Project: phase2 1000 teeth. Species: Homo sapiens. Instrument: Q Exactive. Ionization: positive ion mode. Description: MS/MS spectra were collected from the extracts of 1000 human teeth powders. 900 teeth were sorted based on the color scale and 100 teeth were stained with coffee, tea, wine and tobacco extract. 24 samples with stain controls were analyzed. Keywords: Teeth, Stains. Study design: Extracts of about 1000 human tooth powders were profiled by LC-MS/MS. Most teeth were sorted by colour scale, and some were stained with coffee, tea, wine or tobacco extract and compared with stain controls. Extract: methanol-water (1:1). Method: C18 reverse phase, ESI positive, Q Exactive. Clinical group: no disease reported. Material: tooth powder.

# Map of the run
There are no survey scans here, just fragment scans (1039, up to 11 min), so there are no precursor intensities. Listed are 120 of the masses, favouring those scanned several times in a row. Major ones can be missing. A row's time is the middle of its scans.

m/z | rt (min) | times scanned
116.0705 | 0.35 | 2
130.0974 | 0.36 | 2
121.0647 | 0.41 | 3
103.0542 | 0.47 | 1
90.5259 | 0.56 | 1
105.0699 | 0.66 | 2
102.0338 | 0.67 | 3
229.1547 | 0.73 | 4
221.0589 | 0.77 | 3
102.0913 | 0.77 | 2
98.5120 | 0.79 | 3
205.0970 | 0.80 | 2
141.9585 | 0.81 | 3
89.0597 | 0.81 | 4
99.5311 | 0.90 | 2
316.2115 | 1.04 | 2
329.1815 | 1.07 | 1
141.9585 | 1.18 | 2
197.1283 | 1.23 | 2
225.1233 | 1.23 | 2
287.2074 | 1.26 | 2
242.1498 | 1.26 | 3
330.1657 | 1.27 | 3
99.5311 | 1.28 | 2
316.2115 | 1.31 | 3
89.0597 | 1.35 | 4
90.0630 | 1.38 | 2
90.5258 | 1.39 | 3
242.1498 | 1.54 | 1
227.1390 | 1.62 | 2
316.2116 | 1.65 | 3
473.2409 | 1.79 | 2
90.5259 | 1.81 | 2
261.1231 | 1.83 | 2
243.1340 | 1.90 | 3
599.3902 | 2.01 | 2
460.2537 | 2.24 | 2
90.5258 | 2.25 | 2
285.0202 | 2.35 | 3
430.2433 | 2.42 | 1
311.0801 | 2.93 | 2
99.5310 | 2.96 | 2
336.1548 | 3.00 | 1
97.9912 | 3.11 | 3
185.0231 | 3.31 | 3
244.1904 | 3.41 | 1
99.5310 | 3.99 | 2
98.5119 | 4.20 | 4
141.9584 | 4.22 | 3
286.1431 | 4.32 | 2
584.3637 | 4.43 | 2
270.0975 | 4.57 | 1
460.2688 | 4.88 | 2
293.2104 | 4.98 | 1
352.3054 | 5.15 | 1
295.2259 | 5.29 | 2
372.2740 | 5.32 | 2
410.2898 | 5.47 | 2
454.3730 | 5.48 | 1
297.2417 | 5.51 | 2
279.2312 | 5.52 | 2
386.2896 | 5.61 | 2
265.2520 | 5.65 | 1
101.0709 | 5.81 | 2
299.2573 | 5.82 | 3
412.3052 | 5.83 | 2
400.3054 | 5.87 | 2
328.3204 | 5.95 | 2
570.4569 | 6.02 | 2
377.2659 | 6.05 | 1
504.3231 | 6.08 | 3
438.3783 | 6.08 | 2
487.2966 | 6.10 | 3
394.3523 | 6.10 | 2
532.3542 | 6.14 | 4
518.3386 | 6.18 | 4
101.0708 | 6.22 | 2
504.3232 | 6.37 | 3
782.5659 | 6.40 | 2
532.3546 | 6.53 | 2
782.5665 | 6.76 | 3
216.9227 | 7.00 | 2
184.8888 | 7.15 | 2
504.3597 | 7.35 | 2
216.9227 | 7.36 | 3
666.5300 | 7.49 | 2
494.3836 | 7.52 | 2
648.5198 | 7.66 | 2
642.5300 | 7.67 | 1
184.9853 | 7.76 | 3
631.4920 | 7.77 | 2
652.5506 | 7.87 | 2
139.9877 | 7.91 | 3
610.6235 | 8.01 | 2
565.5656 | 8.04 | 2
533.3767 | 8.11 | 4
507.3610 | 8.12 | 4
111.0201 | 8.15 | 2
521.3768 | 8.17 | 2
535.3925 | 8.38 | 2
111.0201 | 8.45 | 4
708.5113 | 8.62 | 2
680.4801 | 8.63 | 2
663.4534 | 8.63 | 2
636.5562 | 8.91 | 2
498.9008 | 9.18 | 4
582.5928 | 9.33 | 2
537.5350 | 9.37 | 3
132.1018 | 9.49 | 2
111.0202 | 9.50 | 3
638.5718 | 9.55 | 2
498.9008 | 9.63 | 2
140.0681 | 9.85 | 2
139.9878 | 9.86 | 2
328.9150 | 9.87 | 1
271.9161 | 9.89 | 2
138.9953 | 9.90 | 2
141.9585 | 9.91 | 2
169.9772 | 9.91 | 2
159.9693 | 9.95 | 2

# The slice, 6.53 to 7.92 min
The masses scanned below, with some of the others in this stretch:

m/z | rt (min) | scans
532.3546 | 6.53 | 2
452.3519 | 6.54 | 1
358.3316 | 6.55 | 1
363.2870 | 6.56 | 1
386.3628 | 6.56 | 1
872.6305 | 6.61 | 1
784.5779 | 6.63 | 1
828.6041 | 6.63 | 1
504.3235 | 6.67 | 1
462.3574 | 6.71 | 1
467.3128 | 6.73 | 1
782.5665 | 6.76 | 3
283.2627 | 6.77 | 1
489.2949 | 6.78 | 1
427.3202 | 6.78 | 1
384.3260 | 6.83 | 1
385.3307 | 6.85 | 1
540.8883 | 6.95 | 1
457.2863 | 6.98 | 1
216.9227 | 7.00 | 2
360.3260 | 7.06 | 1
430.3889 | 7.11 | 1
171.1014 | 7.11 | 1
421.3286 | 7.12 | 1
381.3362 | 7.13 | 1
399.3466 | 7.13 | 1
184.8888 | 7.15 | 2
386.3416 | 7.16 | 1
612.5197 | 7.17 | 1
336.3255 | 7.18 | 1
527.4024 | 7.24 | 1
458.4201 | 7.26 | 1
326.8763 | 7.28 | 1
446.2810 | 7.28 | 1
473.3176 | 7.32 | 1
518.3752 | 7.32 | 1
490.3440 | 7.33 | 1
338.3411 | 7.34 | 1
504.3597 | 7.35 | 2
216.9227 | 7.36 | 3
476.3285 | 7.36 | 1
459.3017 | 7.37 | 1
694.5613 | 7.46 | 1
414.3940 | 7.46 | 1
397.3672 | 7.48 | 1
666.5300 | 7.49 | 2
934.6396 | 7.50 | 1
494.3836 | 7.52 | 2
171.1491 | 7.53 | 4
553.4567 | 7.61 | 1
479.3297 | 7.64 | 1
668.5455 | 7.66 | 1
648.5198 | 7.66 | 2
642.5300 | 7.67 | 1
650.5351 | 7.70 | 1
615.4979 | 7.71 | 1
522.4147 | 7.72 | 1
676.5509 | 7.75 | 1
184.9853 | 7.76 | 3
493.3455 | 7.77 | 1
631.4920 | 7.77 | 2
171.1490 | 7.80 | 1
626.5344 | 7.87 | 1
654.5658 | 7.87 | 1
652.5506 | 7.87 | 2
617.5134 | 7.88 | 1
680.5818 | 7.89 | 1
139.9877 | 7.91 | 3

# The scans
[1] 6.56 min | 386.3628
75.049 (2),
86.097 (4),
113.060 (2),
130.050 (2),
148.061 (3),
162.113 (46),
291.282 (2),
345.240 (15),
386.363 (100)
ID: Fragment formulas: 162.113 C7H16NO3+, 113.060 C6H9O2+, 86.097 C5H12N+. Ion formula C23H48NO3+; adduct and structure open.

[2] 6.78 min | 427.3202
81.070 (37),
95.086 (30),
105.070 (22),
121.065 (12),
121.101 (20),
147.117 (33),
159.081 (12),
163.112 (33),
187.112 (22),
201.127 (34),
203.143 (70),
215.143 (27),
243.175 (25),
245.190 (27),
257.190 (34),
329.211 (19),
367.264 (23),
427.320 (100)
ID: Ion formula C28H43O3+; adduct and structure open.

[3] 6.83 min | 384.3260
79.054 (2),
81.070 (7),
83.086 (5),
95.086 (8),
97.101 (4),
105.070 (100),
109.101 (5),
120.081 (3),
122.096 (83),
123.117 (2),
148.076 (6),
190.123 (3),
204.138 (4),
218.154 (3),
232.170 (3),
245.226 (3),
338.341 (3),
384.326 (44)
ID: Peaks explained: 122.096 C8H12N+, 105.070 C8H9+, 95.086 C7H11+. Ion C26H42NO+, likely [M+H]+ of C26H41NO; structure open. Likely class: Fatty Acyls.

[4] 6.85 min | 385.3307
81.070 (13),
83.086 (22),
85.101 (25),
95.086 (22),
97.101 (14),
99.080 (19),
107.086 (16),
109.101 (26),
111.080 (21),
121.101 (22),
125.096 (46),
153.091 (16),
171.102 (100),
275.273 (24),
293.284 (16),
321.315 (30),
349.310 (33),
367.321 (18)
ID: Assigned product ions: 349.310 C23H41O2+, 171.102 C9H15O3+, 125.096 C8H13O+. Ion C23H45O4+, likely [M+H]+ of C23H44O4; structure open.

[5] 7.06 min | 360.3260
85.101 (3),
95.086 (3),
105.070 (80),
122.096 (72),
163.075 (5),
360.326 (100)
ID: Peaks explained: 122.096 C8H12N+, 105.070 C8H9+, 95.086 C7H11+. Ion C24H42NO+, likely [M+H]+ of C24H41NO; structure open. Likely class: Fatty Acyls.

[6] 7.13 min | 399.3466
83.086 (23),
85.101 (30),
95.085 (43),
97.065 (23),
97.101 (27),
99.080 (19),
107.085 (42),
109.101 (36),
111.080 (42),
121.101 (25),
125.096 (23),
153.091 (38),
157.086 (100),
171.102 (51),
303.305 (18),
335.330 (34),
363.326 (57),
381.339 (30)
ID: Ion C24H47O4+, likely [M+H]+ of C24H46O4; structure open.

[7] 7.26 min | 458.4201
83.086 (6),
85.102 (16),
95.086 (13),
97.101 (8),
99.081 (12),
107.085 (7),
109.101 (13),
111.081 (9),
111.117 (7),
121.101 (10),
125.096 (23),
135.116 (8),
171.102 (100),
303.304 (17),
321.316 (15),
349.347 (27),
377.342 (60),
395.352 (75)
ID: Assigned product ions: 395.352 C25H47O3+, 377.342 C25H45O2+, 171.102 C9H15O3+. Ion C27H56NO4+, likely [M+NH4]+ of C27H52O4; structure open.

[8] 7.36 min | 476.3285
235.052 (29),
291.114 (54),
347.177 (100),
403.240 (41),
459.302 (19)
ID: Peaks explained: 347.177 C20H28O3P+, 291.114 C16H20O3P+. Tentatively bis(2,4-ditert-butylphenyl) hydrogen phosphite, CC(C)(C)c1ccc(OP(O)Oc2ccc(C(C)(C)C)cc2C(C)(C)C)c(C(C)(C)C)c1 (C28H43O3P, [M+NH4]+). Likely class: Benzene and substituted derivatives.
Possible structures for C28H43O3P [M+NH4]+ (probability):
bis(2,4-ditert-butylphenyl) hydrogen phosphite, CC(C)(C)c1ccc(OP(O)Oc2ccc(C(C)(C)C)cc2C(C)(C)C)c(C(C)(C)C)c1: 57%
something else: 43%

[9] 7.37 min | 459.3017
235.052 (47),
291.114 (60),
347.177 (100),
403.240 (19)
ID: Elutes with scan 8, and together they fit one molecule, C28H43O3P, as [M+NH4]+ there and [M+H]+ here. The ion is then C28H44O3P+.
Possible structures for C28H43O3P [M+H]+ (probability):
bis(2,4-ditert-butylphenyl) hydrogen phosphite, CC(C)(C)c1ccc(OP(O)Oc2ccc(C(C)(C)C)cc2C(C)(C)C)c(C(C)(C)C)c1: 49%
bis(3,5-ditert-butylphenyl) hydrogen phosphite, CC(C)(C)c1cc(OP(O)Oc2cc(C(C)(C)C)cc(C(C)(C)C)c2)cc(C(C)(C)C)c1: 3%
bis(3,4-ditert-butylphenyl) hydrogen phosphite, CC(C)(C)c1ccc(OP(O)Oc2ccc(C(C)(C)C)c(C(C)(C)C)c2)cc1C(C)(C)C: 3%
something else: 45%

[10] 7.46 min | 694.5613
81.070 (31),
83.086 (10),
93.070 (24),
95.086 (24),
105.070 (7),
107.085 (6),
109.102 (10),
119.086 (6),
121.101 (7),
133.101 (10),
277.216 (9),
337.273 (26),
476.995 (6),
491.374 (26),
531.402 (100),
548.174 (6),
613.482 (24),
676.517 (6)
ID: Tentative composition C41H76NO7+. Another ion of the same compound would help confirm this.

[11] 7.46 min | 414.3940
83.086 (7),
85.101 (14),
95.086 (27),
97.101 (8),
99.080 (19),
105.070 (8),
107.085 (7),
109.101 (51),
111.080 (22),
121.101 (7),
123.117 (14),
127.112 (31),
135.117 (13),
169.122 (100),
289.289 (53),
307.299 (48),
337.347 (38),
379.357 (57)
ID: Assigned product ions: 379.357 C25H47O2+, 169.122 C10H17O2+. Ion C25H52NO3+, likely [M+NH4]+ of C25H48O3; structure open.

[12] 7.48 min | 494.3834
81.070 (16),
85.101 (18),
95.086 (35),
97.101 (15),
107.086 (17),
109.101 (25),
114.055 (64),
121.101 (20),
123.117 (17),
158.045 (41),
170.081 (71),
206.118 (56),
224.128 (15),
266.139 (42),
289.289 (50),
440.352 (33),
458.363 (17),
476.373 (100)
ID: Assigned ions: 476.373 C29H50NO4+, 170.081 C8H12NO3+. Ion C29H52NO5+, likely [M+H]+ of C29H51NO5; structure open.

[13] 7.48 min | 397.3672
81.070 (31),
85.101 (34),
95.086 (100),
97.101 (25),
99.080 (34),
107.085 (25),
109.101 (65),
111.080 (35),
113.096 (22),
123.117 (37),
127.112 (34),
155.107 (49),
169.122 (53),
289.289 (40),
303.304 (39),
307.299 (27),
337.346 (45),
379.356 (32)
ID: Elutes with scan 11, and the two masses fit one molecule, C25H48O3, as [M+NH4]+ there and [M+H]+ here. That would make the ion C25H49O3+.

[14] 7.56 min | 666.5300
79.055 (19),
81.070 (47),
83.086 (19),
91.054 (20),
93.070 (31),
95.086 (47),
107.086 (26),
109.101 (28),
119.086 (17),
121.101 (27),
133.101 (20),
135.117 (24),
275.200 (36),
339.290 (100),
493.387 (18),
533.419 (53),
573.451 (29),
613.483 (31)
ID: Fragment formulas: 533.419 C33H57O5+, 339.290 C21H39O3+, 95.086 C7H11+. Tentative composition C39H72NO7+.

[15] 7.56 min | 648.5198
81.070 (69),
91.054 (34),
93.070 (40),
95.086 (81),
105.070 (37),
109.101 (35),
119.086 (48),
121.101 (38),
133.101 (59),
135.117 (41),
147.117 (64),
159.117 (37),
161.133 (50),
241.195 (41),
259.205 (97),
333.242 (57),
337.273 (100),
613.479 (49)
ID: Fragments: 337.273 C21H37O3+, 259.205 C18H27O+, 95.086 C7H11+. Tentative composition C39H70NO6+.

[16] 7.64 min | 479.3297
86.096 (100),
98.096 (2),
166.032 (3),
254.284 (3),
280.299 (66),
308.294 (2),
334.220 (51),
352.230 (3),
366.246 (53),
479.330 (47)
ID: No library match. Tentative formulas, best first: C27H47N2O3S+, score 0.65. If right, neutral C27H46N2O3S, [M+H]+. Assuming C27H47N2O3S+: assigned product ions: 366.246 C21H36NO2S+, 334.220 C20H32NOS+, 280.299 C19H38N+, 86.096 C5H12N+.

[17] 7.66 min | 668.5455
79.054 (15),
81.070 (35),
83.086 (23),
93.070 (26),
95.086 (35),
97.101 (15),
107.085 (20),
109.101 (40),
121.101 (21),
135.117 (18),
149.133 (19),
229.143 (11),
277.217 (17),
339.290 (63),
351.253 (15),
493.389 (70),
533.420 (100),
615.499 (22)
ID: Peaks explained: 493.389 C30H53O5+, 339.290 C21H39O3+. Tentative composition C39H74NO7+.

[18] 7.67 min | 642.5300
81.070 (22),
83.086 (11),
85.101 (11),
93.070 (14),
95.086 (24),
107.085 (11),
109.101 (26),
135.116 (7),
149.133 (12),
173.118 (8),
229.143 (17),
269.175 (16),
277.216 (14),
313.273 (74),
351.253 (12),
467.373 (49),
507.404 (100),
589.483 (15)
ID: Assigned ions: 467.373 C28H51O5+, 313.273 C19H37O3+, 109.101 C8H13+. Tentative composition C37H72NO7+.

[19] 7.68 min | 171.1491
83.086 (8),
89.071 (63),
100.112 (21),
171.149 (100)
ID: Assigned ions: 100.112 C6H14N+, 89.071 C3H9N2O+, 83.086 C6H11+. Ion C9H19N2O+, likely [M+H]+ of C9H18N2O; structure open.
Possible structures for C9H18N2O [M+H]+ (probability):
1-Cyclohexyl-3-ethylurea, CCNC(=O)NC1CCCCC1: 24%
2-amino-N-cyclohexylpropanamide, CC(N)C(=O)NC1CCCCC1: 7%
something else: 69%

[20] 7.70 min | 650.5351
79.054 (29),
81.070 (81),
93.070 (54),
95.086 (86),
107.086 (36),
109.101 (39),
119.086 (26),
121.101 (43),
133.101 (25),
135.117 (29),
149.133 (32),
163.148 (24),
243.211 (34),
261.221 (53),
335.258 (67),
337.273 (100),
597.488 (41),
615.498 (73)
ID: Fragment formulas: 615.498 C39H67O5+, 337.273 C21H37O3+, 335.258 C21H35O3+, 95.086 C7H11+, 93.070 C7H9+, 81.070 C6H9+. Tentative composition C39H72NO6+.

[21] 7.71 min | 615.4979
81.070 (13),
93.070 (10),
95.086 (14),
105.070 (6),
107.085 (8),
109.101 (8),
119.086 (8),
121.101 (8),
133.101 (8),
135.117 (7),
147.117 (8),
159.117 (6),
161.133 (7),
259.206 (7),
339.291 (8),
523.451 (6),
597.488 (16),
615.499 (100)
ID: Fragments: 597.488 C39H65O4+, 95.086 C7H11+, 81.070 C6H9+. Ion formula C39H67O5+; adduct and structure open. Likely class: Glycerolipids.

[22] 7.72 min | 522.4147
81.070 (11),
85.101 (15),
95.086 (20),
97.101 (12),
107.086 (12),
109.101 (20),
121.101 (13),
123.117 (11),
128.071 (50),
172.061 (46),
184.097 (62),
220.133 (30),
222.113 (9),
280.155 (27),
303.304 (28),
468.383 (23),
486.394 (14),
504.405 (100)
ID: Assigned product ions: 504.405 C31H54NO4+, 184.097 C9H14NO3+, 172.061 C7H10NO4+, 128.071 C6H10NO2+. Ion C31H56NO5+, likely [M+H]+ of C31H55NO5; structure open.

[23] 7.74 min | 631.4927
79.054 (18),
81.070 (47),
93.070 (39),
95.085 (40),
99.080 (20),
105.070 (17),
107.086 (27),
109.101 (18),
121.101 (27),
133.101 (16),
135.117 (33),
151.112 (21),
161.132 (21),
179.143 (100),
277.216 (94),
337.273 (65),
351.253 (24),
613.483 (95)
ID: Fragments: 613.483 C39H65O5+, 337.273 C21H37O3+, 277.216 C18H29O2+, 179.143 C12H19O+. Ion C39H67O6+, likely [M+H]+ of C39H66O6; structure open. Likely class: Glycerolipids.

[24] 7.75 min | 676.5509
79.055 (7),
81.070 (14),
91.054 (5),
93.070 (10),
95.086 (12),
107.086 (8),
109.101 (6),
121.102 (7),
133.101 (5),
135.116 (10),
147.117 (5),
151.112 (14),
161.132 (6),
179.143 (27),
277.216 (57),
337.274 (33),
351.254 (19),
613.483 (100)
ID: Fragments: 613.483 C39H65O5+, 337.274 C21H37O3+, 277.216 C18H29O2+, 179.143 C12H19O+. Tentative composition C41H74NO6+.

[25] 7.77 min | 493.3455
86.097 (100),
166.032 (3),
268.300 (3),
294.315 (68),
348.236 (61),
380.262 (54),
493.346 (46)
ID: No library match. Tentative formulas, best first: C28H49N2O3S+, score 0.32. By mass alone: 86.097 C5H12N+.

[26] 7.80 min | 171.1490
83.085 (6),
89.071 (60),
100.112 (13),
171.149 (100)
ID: Peaks explained: 100.112 C6H14N+, 89.071 C3H9N2O+. Ion C9H19N2O+, likely [M+H]+ of C9H18N2O; structure open.
Possible structures for C9H18N2O [M+H]+ (probability):
1-Cyclohexyl-3-ethylurea, CCNC(=O)NC1CCCCC1: 24%
2-amino-N-cyclohexylpropanamide, CC(N)C(=O)NC1CCCCC1: 7%
something else: 69%

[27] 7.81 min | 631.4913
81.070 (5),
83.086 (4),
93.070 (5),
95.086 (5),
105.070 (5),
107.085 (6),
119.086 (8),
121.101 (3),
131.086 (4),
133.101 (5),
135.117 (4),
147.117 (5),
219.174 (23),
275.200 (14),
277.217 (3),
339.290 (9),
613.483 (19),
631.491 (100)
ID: Assigned ions: 613.483 C39H65O5+, 275.200 C18H27O2+, 219.174 C15H23O+. Ion formula C39H67O6+; adduct and structure open.

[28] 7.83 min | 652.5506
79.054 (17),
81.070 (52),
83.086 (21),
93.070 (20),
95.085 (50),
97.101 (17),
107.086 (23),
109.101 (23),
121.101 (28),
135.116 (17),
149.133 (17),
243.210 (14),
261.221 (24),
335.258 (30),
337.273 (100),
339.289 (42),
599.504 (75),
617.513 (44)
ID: Assigned product ions: 599.504 C39H67O4+, 337.273 C21H37O3+, 81.070 C6H9+. Tentative composition C39H74NO6+.

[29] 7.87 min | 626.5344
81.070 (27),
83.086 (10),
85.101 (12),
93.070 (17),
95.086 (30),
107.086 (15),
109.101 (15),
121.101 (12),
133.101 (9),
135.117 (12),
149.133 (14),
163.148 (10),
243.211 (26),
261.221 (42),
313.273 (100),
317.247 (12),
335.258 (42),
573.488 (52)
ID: Peaks explained: 573.488 C37H65O4+, 335.258 C21H35O3+, 313.273 C19H37O3+, 261.221 C18H29O+. Tentative composition C37H72NO6+.

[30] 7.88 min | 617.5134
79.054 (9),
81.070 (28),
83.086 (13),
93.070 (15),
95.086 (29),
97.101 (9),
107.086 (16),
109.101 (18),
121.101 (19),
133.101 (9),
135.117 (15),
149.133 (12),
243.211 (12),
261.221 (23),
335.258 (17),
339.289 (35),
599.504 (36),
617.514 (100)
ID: Assigned product ions: 599.504 C39H67O4+, 339.289 C21H39O3+, 261.221 C18H29O+, 121.101 C9H13+, 95.086 C7H11+, 81.070 C6H9+. Tentative composition C39H69O5+.

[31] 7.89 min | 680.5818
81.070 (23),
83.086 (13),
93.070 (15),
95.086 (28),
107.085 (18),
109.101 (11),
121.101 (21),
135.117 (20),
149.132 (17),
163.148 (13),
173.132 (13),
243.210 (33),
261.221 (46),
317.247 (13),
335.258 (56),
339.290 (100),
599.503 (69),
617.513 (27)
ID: Fragments: 599.503 C39H67O4+, 339.290 C21H39O3+, 335.258 C21H35O3+. Tentative composition C41H78NO6+.

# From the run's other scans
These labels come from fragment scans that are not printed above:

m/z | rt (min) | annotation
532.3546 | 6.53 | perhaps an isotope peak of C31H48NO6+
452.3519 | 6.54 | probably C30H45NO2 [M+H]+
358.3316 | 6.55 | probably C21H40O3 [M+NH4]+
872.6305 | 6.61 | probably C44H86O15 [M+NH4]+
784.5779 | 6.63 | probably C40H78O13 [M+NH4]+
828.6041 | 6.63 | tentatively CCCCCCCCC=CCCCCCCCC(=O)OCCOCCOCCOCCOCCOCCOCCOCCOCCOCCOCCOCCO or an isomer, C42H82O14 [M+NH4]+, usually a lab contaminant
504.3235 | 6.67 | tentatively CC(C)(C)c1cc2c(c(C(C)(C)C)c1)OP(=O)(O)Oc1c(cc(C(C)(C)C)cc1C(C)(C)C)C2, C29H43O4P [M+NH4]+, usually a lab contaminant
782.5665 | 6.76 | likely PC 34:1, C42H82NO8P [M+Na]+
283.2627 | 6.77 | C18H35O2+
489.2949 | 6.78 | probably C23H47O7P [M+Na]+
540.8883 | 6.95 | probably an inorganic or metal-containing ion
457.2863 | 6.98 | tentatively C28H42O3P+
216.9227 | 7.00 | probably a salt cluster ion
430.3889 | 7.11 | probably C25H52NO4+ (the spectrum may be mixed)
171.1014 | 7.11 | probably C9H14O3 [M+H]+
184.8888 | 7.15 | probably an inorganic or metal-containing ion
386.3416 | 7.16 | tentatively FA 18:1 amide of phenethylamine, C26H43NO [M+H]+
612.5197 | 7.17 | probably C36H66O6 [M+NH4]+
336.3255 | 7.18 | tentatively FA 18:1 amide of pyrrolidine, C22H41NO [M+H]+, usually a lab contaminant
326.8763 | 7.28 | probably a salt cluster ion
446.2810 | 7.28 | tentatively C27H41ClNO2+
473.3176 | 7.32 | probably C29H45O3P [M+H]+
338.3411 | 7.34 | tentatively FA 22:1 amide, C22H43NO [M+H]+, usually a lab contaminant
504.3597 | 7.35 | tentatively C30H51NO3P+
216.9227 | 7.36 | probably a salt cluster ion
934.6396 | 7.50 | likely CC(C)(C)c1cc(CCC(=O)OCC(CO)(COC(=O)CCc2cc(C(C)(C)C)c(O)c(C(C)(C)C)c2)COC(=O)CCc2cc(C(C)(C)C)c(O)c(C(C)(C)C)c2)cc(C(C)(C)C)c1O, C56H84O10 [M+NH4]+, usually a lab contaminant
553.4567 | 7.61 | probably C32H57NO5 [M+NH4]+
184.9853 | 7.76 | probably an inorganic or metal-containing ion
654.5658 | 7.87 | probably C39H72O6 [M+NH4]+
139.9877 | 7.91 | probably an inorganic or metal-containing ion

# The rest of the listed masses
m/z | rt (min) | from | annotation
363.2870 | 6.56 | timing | probably [M+Na]+ of the molecule that gives 358.3316 (C21H40O3)
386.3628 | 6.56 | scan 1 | C23H48NO3+
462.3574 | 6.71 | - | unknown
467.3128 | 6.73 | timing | probably [M+H]+ of the molecule that gives 489.2949 (C23H47O7P)
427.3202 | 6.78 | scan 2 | C28H43O3+
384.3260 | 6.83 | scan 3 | probably C26H41NO [M+H]+
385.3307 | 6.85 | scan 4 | probably C23H44O4 [M+H]+
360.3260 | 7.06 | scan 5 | probably C24H41NO [M+H]+
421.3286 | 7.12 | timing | probably [M+Na]+ of the molecule that gives 399.3466 (C24H46O4)
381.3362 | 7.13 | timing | probably [M+H-H2O]+ of the molecule that gives 399.3466 (C24H46O4)
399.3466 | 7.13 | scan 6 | probably C24H46O4 [M+H]+
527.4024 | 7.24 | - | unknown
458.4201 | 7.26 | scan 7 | probably C27H52O4 [M+NH4]+
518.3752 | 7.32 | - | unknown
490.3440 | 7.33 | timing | probably [M+NH4]+ of the molecule that gives 473.3176 (C29H45O3P)
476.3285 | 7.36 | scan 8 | tentatively bis(2,4-ditert-butylphenyl) hydrogen phosphite, C28H43O3P [M+NH4]+, usually a lab contaminant
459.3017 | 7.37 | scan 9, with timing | probably [M+H]+ of the molecule that gives 476.3285 (C28H43O3P), usually a lab contaminant
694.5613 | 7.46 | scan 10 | tentatively C41H76NO7+
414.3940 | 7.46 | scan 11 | probably C25H48O3 [M+NH4]+
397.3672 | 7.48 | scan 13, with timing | probably [M+H]+ of the molecule that gives 414.3940 (C25H48O3)
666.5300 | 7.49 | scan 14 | tentatively C39H72NO7+
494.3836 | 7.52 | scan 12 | probably C29H51NO5 [M+H]+
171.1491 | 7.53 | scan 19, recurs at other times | probably C9H18N2O [M+H]+ (perhaps background, or a peak's tail)
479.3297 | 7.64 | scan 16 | unknown
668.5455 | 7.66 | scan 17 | tentatively C39H74NO7+
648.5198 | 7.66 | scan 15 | tentatively C39H70NO6+
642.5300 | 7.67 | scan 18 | tentatively C37H72NO7+
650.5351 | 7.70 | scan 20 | tentatively C39H72NO6+
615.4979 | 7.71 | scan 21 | C39H67O5+
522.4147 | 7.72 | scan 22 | probably C31H55NO5 [M+H]+
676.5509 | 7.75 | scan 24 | tentatively C41H74NO6+
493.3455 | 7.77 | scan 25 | unknown
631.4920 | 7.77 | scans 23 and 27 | probably C39H66O6 [M+H]+
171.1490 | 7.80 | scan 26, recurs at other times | probably C9H18N2O [M+H]+ (perhaps background, or a peak's tail)
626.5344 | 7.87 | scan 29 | tentatively C37H72NO6+
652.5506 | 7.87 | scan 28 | tentatively C39H74NO6+
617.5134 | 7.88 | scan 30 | tentatively C39H69O5+
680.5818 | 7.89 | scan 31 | tentatively C41H78NO6+

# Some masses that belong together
- At 6.55 min, 2 masses probably come from one molecule, C21H40O3: 358.3316 [M+NH4]+ and 363.2870 [M+Na]+.
- At 6.78 min, 2 masses probably come from one molecule, C23H47O7P: 489.2949 [M+Na]+ and 467.3128 [M+H]+.
- At 7.13 min, 3 masses probably come from one molecule, C24H46O4: 399.3466 [M+H]+, 421.3286 [M+Na]+ and 381.3362 [M+H-H2O]+.
- At 7.32 min, 2 masses probably come from one molecule, C29H45O3P: 473.3176 [M+H]+ and 490.3440 [M+NH4]+.
- At 7.36 min, 2 masses probably come from one molecule, tentatively bis(2,4-ditert-butylphenyl) hydrogen phosphite (C28H43O3P), usually a lab contaminant: 476.3285 [M+NH4]+ and 459.3017 [M+H]+.
- At 7.46 min, 2 masses probably come from one molecule, C25H48O3: 414.3940 [M+NH4]+ and 397.3672 [M+H]+.